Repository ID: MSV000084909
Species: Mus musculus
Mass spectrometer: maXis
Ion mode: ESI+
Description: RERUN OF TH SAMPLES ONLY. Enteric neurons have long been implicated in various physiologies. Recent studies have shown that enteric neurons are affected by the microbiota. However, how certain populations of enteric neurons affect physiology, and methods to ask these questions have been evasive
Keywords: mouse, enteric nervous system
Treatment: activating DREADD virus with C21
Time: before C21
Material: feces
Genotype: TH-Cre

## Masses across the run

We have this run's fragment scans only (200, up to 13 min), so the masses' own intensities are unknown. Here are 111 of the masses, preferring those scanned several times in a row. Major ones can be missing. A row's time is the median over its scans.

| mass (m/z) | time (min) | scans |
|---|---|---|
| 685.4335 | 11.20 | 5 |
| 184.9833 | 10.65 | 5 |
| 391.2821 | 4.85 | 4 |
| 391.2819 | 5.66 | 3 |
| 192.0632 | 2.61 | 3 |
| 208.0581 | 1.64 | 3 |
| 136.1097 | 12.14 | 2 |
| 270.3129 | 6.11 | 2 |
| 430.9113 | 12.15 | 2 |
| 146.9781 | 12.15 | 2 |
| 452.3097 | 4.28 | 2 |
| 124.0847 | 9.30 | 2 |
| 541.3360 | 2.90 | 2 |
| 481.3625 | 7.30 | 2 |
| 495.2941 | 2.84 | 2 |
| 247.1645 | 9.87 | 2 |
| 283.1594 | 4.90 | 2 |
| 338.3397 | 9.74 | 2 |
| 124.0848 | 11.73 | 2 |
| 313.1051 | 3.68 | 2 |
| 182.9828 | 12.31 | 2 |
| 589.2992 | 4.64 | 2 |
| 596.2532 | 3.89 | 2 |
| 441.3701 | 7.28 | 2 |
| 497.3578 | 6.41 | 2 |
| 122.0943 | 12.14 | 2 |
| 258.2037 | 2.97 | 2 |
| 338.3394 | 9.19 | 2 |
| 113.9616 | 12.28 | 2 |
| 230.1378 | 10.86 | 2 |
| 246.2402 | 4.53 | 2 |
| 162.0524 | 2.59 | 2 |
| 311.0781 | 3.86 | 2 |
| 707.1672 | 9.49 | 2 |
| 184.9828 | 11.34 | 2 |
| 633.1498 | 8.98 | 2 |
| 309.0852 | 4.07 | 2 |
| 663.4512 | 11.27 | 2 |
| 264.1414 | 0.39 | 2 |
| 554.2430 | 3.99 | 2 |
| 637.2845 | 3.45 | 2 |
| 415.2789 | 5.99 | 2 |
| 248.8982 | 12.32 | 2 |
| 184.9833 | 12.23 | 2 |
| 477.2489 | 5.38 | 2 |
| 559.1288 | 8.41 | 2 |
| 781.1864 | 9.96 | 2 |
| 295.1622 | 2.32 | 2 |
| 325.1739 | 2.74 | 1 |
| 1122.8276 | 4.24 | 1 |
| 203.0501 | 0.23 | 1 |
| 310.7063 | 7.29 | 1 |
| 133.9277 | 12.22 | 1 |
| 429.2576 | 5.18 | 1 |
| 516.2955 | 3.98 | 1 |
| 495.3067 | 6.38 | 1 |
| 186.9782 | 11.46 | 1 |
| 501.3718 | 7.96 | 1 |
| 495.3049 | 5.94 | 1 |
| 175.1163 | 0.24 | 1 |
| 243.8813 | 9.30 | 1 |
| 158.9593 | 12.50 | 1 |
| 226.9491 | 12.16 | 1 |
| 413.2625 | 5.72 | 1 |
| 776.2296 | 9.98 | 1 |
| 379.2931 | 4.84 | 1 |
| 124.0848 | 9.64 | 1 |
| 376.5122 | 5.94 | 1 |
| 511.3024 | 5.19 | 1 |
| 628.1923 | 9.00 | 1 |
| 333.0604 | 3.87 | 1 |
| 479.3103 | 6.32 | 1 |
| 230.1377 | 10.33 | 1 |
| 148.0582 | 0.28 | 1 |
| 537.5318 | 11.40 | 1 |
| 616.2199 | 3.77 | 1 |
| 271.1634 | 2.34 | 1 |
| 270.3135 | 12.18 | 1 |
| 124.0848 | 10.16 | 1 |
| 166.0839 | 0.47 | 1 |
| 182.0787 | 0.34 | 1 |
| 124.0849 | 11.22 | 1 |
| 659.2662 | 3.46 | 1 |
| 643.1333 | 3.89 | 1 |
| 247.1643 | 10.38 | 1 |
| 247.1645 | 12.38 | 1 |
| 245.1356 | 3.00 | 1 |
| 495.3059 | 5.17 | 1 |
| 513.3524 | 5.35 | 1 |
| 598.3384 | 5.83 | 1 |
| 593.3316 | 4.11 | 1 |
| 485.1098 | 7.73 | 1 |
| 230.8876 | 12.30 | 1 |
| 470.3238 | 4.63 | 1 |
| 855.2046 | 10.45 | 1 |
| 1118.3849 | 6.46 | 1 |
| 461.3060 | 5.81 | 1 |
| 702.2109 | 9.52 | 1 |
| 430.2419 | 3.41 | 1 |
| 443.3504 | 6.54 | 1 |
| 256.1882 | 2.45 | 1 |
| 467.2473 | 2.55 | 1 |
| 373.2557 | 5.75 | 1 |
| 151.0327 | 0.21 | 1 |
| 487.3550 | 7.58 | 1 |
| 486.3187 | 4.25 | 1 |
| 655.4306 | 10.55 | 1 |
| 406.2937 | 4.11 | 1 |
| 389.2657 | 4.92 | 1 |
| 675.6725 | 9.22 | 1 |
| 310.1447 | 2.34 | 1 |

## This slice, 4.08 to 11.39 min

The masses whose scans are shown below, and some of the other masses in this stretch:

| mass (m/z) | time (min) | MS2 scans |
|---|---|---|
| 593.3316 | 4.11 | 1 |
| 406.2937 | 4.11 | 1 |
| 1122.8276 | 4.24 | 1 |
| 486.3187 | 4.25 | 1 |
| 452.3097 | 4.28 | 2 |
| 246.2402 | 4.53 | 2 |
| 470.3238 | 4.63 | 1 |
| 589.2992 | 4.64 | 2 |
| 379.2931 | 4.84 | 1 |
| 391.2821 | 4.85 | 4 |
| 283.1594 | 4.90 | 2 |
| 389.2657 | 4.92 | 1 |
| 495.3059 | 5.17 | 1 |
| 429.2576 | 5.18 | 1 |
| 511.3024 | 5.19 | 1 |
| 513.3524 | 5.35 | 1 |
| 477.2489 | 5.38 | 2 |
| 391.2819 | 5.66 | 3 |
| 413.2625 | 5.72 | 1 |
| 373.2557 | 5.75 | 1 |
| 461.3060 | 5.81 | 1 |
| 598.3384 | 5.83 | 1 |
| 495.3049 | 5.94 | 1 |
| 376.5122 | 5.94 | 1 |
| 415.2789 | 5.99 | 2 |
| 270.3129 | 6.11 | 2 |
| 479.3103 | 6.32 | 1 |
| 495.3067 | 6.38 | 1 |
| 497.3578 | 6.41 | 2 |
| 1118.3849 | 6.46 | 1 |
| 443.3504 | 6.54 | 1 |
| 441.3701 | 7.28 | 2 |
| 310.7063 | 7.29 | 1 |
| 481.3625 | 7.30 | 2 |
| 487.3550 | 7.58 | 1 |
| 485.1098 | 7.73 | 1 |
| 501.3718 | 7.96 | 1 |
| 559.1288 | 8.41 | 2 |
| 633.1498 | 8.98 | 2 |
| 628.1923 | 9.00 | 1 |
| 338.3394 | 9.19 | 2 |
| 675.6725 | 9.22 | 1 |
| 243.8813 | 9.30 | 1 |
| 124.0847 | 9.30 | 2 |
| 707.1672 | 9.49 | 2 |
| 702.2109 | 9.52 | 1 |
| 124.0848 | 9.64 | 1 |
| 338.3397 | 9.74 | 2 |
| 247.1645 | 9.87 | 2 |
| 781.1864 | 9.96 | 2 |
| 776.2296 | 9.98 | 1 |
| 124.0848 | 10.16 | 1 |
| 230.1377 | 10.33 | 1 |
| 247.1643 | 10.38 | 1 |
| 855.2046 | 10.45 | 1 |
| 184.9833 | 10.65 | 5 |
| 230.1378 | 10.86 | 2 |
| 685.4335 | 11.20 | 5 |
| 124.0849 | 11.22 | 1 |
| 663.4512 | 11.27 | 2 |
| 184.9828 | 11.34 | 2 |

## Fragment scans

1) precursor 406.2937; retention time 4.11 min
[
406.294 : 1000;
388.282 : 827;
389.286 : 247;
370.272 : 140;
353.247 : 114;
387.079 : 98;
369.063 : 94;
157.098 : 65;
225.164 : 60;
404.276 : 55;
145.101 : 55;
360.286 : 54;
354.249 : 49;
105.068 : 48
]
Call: Precursor loses H2O to 388.282, 2 H2O to 370.272. Low-mass fragments fit 105.068 C8H9+.

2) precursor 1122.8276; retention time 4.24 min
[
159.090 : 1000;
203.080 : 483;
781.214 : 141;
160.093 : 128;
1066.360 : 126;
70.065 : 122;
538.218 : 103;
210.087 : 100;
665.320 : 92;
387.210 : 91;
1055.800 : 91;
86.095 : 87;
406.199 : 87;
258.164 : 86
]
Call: Low-mass fragments fit 159.090 C10H11N2+, 70.065 C4H8N+.

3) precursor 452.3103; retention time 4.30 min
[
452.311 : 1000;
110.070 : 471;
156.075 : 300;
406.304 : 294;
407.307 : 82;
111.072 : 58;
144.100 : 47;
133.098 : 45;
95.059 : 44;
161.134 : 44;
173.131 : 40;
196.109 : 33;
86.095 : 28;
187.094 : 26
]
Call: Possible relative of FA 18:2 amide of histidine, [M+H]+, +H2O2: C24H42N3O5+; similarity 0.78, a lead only. Candidate ion formulas, none certain: C24H42N3O5+, score 0.22. Precursor loses CH2O2 to 406.304. Low-mass fragments fit 173.131 C13H17+, 110.070 C5H8N3+, 95.059 C5H7N2+, 86.095 C5H12N+.

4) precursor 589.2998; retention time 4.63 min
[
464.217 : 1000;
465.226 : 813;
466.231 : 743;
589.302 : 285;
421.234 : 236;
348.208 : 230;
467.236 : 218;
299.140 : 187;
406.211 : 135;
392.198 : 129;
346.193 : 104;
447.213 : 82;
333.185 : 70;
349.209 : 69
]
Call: Likely formula C33H40N4O6 ([M+H]+, ion C33H41N4O6+). Class: Tetrapyrroles and derivatives.
Possible structures for C33H40N4O6 [M+H]+ (probability):
CC=C1C(=CC2=NC(=Cc3[nH]c(CC4NC(=O)C(CC)=C4C)c(C)c3CCC(=O)O)C(CCC(=O)O)=C2C)NC(=O)C1C (in silico), p=0.13
none of these, p=0.87
Annotated peaks:
m/z 299.140 C22H19O+
m/z 346.193 C15H28N3O6+
m/z 392.198 C28H26NO+
m/z 406.211 C29H28NO+
m/z 447.213 C28H31O5+
m/z 464.217 C31H30NO3+
m/z 465.226 C31H31NO3+•
m/z 589.302 C33H41N4O6+ (precursor)

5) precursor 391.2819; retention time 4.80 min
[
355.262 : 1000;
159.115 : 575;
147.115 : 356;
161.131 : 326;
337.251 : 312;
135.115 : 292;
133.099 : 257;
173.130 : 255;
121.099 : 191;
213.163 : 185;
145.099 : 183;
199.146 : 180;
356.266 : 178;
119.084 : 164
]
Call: Likely formula C24H38O4 ([M+H]+, ion C24H39O4+). Class: Steroids and steroid derivatives.
Possible structures (probability):
CC(CCC(=O)O)C1CCC2C3CC(=O)C4CC(O)CCC4(C)C3CCC12C as [M+H]+, p=0.16
3beta,7beta-Dihydroxychol-5-en-24-oic Acid, CC(CCC(=O)O)C1CCC2C3C(O)C=C4CC(O)CCC4(C)C3CCC12C as [M+H]+, p=0.06
Muricholic acid, CC(CCC(=O)O)C1CCC2C3C(O)C(O)C4CC(O)CCC4(C)C3CCC12C as [M+H-H2O]+, p=0.04
12alpha-hydroxy-3-oxo-5beta-cholan-24-oate, CC(CCC(=O)O)C1CCC2C3CCC4CC(=O)CCC4(C)C3CC(O)C12C as [M+H]+, p=0.04
none of these, p=0.70
Annotated peaks:
m/z 119.084 C9H11+
m/z 121.099 C9H13+
m/z 133.099 C10H13+
m/z 135.115 C10H15+
m/z 145.099 C11H13+
m/z 147.115 C11H15+
m/z 159.115 C12H15+
m/z 161.131 C12H17+
m/z 173.130 C13H17+
m/z 199.146 C15H19+

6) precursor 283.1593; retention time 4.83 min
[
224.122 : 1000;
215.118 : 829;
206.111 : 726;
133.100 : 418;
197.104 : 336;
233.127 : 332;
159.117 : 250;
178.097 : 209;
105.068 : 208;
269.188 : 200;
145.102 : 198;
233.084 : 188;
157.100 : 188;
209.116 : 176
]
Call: Unassigned.

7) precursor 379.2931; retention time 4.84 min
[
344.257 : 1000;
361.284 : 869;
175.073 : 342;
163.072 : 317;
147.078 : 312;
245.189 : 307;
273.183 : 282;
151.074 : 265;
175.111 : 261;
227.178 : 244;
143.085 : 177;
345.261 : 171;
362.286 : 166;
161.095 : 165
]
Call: Tentative composition C22H39N2O3+.

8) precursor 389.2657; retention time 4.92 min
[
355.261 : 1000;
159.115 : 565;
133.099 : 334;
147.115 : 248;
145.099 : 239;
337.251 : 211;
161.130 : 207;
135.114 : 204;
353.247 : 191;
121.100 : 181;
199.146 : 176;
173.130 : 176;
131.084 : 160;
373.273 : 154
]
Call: Composition C24H37O4+; not identified further. Class: Steroids and steroid derivatives.
Annotated peaks:
m/z 121.100 C9H13+
m/z 131.084 C10H11+
m/z 133.099 C10H13+
m/z 147.115 C11H15+
m/z 159.115 C12H15+
m/z 161.130 C12H17+
m/z 173.130 C13H17+
m/z 199.146 C15H19+

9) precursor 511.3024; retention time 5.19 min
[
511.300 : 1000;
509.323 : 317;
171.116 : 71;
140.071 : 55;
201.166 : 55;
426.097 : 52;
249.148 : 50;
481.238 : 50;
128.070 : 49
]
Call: Tentative composition C29H44NaO6+. A better scan would help confirm this.

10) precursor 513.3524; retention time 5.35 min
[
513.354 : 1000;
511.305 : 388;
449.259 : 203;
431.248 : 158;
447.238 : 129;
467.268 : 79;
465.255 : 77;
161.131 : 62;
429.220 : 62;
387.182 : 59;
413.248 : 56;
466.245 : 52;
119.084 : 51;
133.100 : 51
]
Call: Low-mass fragments fit 161.131 C12H17+, 133.100 C10H13+, 119.084 C9H11+.

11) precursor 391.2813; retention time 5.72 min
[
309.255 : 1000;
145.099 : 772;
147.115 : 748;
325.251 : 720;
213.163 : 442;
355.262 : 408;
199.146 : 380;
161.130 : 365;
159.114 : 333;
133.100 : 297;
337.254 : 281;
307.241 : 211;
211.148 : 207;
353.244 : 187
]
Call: Composition C24H39O4+; not identified further. A better scan would help confirm this.

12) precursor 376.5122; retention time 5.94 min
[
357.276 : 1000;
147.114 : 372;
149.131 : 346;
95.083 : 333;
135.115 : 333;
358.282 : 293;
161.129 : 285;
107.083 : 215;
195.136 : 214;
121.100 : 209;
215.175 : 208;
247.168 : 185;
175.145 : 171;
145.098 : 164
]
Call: Low-mass fragments fit 149.131 C11H17+, 135.115 C10H15+, 121.100 C9H13+.

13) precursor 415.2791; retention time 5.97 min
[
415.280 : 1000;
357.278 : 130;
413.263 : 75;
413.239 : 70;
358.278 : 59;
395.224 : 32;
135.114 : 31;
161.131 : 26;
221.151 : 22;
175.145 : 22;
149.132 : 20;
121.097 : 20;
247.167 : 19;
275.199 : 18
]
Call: Low-mass fragments fit 161.131 C12H17+.

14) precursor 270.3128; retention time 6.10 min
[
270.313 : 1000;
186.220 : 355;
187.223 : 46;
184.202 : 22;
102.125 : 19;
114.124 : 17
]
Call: Composition C18H40N+; not identified further. Class: Organonitrogen compounds. A better scan would help confirm this.
Annotated peaks:
m/z 186.220 C12H28N+ (loss of C6H12)
m/z 270.313 C18H40N+ (precursor)

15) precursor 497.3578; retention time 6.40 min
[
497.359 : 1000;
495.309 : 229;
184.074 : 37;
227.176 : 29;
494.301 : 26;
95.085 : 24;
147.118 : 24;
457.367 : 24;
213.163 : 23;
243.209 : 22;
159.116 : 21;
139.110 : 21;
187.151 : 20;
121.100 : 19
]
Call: Low-mass fragments fit 139.110 C9H15O+, 121.100 C9H13+, 95.085 C7H11+.

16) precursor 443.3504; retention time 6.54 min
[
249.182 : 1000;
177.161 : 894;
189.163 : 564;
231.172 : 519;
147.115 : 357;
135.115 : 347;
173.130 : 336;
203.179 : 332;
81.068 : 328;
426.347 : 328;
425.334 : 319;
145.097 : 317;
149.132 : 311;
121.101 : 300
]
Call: Composition C29H47O3+; not identified further. A better scan would help confirm this.

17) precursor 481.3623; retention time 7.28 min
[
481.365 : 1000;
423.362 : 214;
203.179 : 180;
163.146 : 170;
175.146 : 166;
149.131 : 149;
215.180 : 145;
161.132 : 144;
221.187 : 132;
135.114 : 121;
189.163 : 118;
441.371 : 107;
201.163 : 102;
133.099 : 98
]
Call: Low-mass fragments fit 163.146 C12H19+, 149.131 C11H17+, 133.099 C10H13+.

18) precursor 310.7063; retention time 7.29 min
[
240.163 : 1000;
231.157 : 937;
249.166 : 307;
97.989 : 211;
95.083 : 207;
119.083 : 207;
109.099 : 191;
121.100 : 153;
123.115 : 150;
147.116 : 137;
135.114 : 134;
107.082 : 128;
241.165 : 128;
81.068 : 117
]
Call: No annotation.

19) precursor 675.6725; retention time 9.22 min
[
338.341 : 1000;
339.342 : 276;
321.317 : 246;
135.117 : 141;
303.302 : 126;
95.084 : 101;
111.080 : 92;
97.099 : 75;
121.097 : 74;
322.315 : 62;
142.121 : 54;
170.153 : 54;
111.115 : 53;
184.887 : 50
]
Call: Composition C44H87N2O2+; not identified further. A better scan would help confirm this.

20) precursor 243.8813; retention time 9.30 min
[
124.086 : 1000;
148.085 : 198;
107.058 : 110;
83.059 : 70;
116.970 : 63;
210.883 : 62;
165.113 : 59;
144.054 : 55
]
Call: Unassigned.

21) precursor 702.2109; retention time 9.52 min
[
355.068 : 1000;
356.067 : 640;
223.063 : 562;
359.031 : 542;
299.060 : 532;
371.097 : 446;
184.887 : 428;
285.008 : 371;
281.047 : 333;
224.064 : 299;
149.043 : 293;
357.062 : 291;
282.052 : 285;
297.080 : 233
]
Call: Reads as siloxane background ion.

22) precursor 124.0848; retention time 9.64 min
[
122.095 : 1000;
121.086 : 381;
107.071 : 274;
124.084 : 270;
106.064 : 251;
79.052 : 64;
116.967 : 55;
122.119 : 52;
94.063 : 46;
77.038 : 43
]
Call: Unassigned.

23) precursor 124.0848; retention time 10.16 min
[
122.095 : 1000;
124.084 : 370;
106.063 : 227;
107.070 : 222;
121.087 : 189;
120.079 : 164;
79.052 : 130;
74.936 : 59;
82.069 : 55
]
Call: Not annotated.

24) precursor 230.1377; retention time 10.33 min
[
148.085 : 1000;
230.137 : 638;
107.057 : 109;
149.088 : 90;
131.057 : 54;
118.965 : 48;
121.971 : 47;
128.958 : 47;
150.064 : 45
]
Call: Tentative composition C12H16N5+.
Annotated peaks:
m/z 148.085 C8H10N3+ (loss of C4H6N2)
m/z 230.137 C12H16N5+ (precursor)

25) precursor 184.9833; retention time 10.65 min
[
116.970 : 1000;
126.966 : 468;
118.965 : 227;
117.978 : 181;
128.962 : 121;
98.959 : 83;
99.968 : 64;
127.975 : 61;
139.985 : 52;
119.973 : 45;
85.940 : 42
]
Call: Reads as inorganic or metal-containing ion.

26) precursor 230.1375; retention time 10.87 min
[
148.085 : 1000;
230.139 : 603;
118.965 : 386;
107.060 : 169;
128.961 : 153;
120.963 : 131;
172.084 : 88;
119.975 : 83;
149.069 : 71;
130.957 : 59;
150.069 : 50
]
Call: Low-mass fragments fit 172.084 C10H10N3+, 148.085 C8H10N3+, 107.060 C6H7N2+.

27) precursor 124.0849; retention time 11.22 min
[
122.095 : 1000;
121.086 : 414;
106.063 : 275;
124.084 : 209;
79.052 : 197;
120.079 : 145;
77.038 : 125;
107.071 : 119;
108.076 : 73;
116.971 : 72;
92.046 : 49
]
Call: Low-mass fragments fit 77.038 C6H5+.

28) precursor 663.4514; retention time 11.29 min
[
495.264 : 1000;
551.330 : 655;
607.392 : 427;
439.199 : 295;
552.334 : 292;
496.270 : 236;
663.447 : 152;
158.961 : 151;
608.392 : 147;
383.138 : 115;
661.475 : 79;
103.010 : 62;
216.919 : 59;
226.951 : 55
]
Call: Tentative composition C42H64O4P+. A better scan would help confirm this.

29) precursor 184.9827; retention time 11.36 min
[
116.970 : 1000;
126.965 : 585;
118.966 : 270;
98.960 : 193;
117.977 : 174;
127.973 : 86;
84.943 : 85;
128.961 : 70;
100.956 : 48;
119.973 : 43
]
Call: Reads as inorganic or metal-containing ion.

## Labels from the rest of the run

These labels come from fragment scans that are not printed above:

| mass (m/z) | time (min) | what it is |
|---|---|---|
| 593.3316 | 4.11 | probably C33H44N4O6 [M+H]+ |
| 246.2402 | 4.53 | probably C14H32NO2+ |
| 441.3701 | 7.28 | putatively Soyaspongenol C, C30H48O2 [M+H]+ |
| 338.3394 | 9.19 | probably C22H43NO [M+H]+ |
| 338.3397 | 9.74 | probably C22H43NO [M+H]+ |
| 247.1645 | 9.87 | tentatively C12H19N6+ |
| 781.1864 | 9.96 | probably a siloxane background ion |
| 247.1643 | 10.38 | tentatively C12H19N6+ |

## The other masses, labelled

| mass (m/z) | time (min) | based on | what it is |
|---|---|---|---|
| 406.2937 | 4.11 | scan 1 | unlabelled |
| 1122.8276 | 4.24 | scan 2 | unlabelled |
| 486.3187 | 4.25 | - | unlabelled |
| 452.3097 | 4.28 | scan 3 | unlabelled |
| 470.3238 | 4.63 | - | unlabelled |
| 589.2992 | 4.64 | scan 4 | probably C33H40N4O6 [M+H]+ |
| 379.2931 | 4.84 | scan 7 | tentatively C22H39N2O3+ |
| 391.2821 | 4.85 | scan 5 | probably C24H38O4 [M+H]+ |
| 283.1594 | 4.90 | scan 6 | unlabelled |
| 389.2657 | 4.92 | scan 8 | C24H37O4+ |
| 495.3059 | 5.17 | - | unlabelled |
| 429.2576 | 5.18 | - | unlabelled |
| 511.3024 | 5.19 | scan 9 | tentatively C29H44NaO6+ |
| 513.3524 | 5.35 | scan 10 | unlabelled |
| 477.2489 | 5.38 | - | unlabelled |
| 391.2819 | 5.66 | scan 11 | probably C24H39O4+ |
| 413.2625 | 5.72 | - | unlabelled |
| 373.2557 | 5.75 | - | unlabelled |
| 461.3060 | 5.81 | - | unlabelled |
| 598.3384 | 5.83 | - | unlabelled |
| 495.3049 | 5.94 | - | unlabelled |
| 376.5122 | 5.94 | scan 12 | unlabelled |
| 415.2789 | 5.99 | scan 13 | unlabelled |
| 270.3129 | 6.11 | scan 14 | probably C18H40N+ |
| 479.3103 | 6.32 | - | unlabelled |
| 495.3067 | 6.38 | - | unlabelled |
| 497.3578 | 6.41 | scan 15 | unlabelled |
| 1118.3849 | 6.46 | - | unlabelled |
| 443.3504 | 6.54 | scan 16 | probably C29H47O3+ |
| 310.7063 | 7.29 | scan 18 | unlabelled |
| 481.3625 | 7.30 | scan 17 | unlabelled |
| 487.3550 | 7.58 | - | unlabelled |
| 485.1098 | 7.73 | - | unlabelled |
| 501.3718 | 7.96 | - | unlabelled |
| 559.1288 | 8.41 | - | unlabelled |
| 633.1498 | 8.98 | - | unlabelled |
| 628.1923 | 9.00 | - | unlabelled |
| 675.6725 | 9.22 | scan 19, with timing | probably [2M+H]+ of the molecule that gives 338.3394 (C22H43NO) |
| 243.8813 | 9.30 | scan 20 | unlabelled |
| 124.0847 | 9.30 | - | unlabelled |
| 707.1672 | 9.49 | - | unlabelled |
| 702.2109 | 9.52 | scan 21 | probably a siloxane background ion |
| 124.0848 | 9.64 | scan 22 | unlabelled |
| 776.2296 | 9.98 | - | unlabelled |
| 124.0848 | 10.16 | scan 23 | unlabelled |
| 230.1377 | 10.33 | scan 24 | tentatively C12H16N5+ |
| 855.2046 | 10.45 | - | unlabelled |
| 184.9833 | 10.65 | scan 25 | probably an inorganic or metal-containing ion |
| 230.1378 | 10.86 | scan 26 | unlabelled |
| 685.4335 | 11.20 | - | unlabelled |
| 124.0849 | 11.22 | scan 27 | unlabelled |
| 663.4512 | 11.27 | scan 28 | tentatively C42H64O4P+ |
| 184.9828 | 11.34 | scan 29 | probably an inorganic or metal-containing ion |

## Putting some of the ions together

- At 9.19 min, 2 masses probably come from one molecule, C22H43NO: 338.3394 [M+H]+ and 675.6725 [2M+H]+.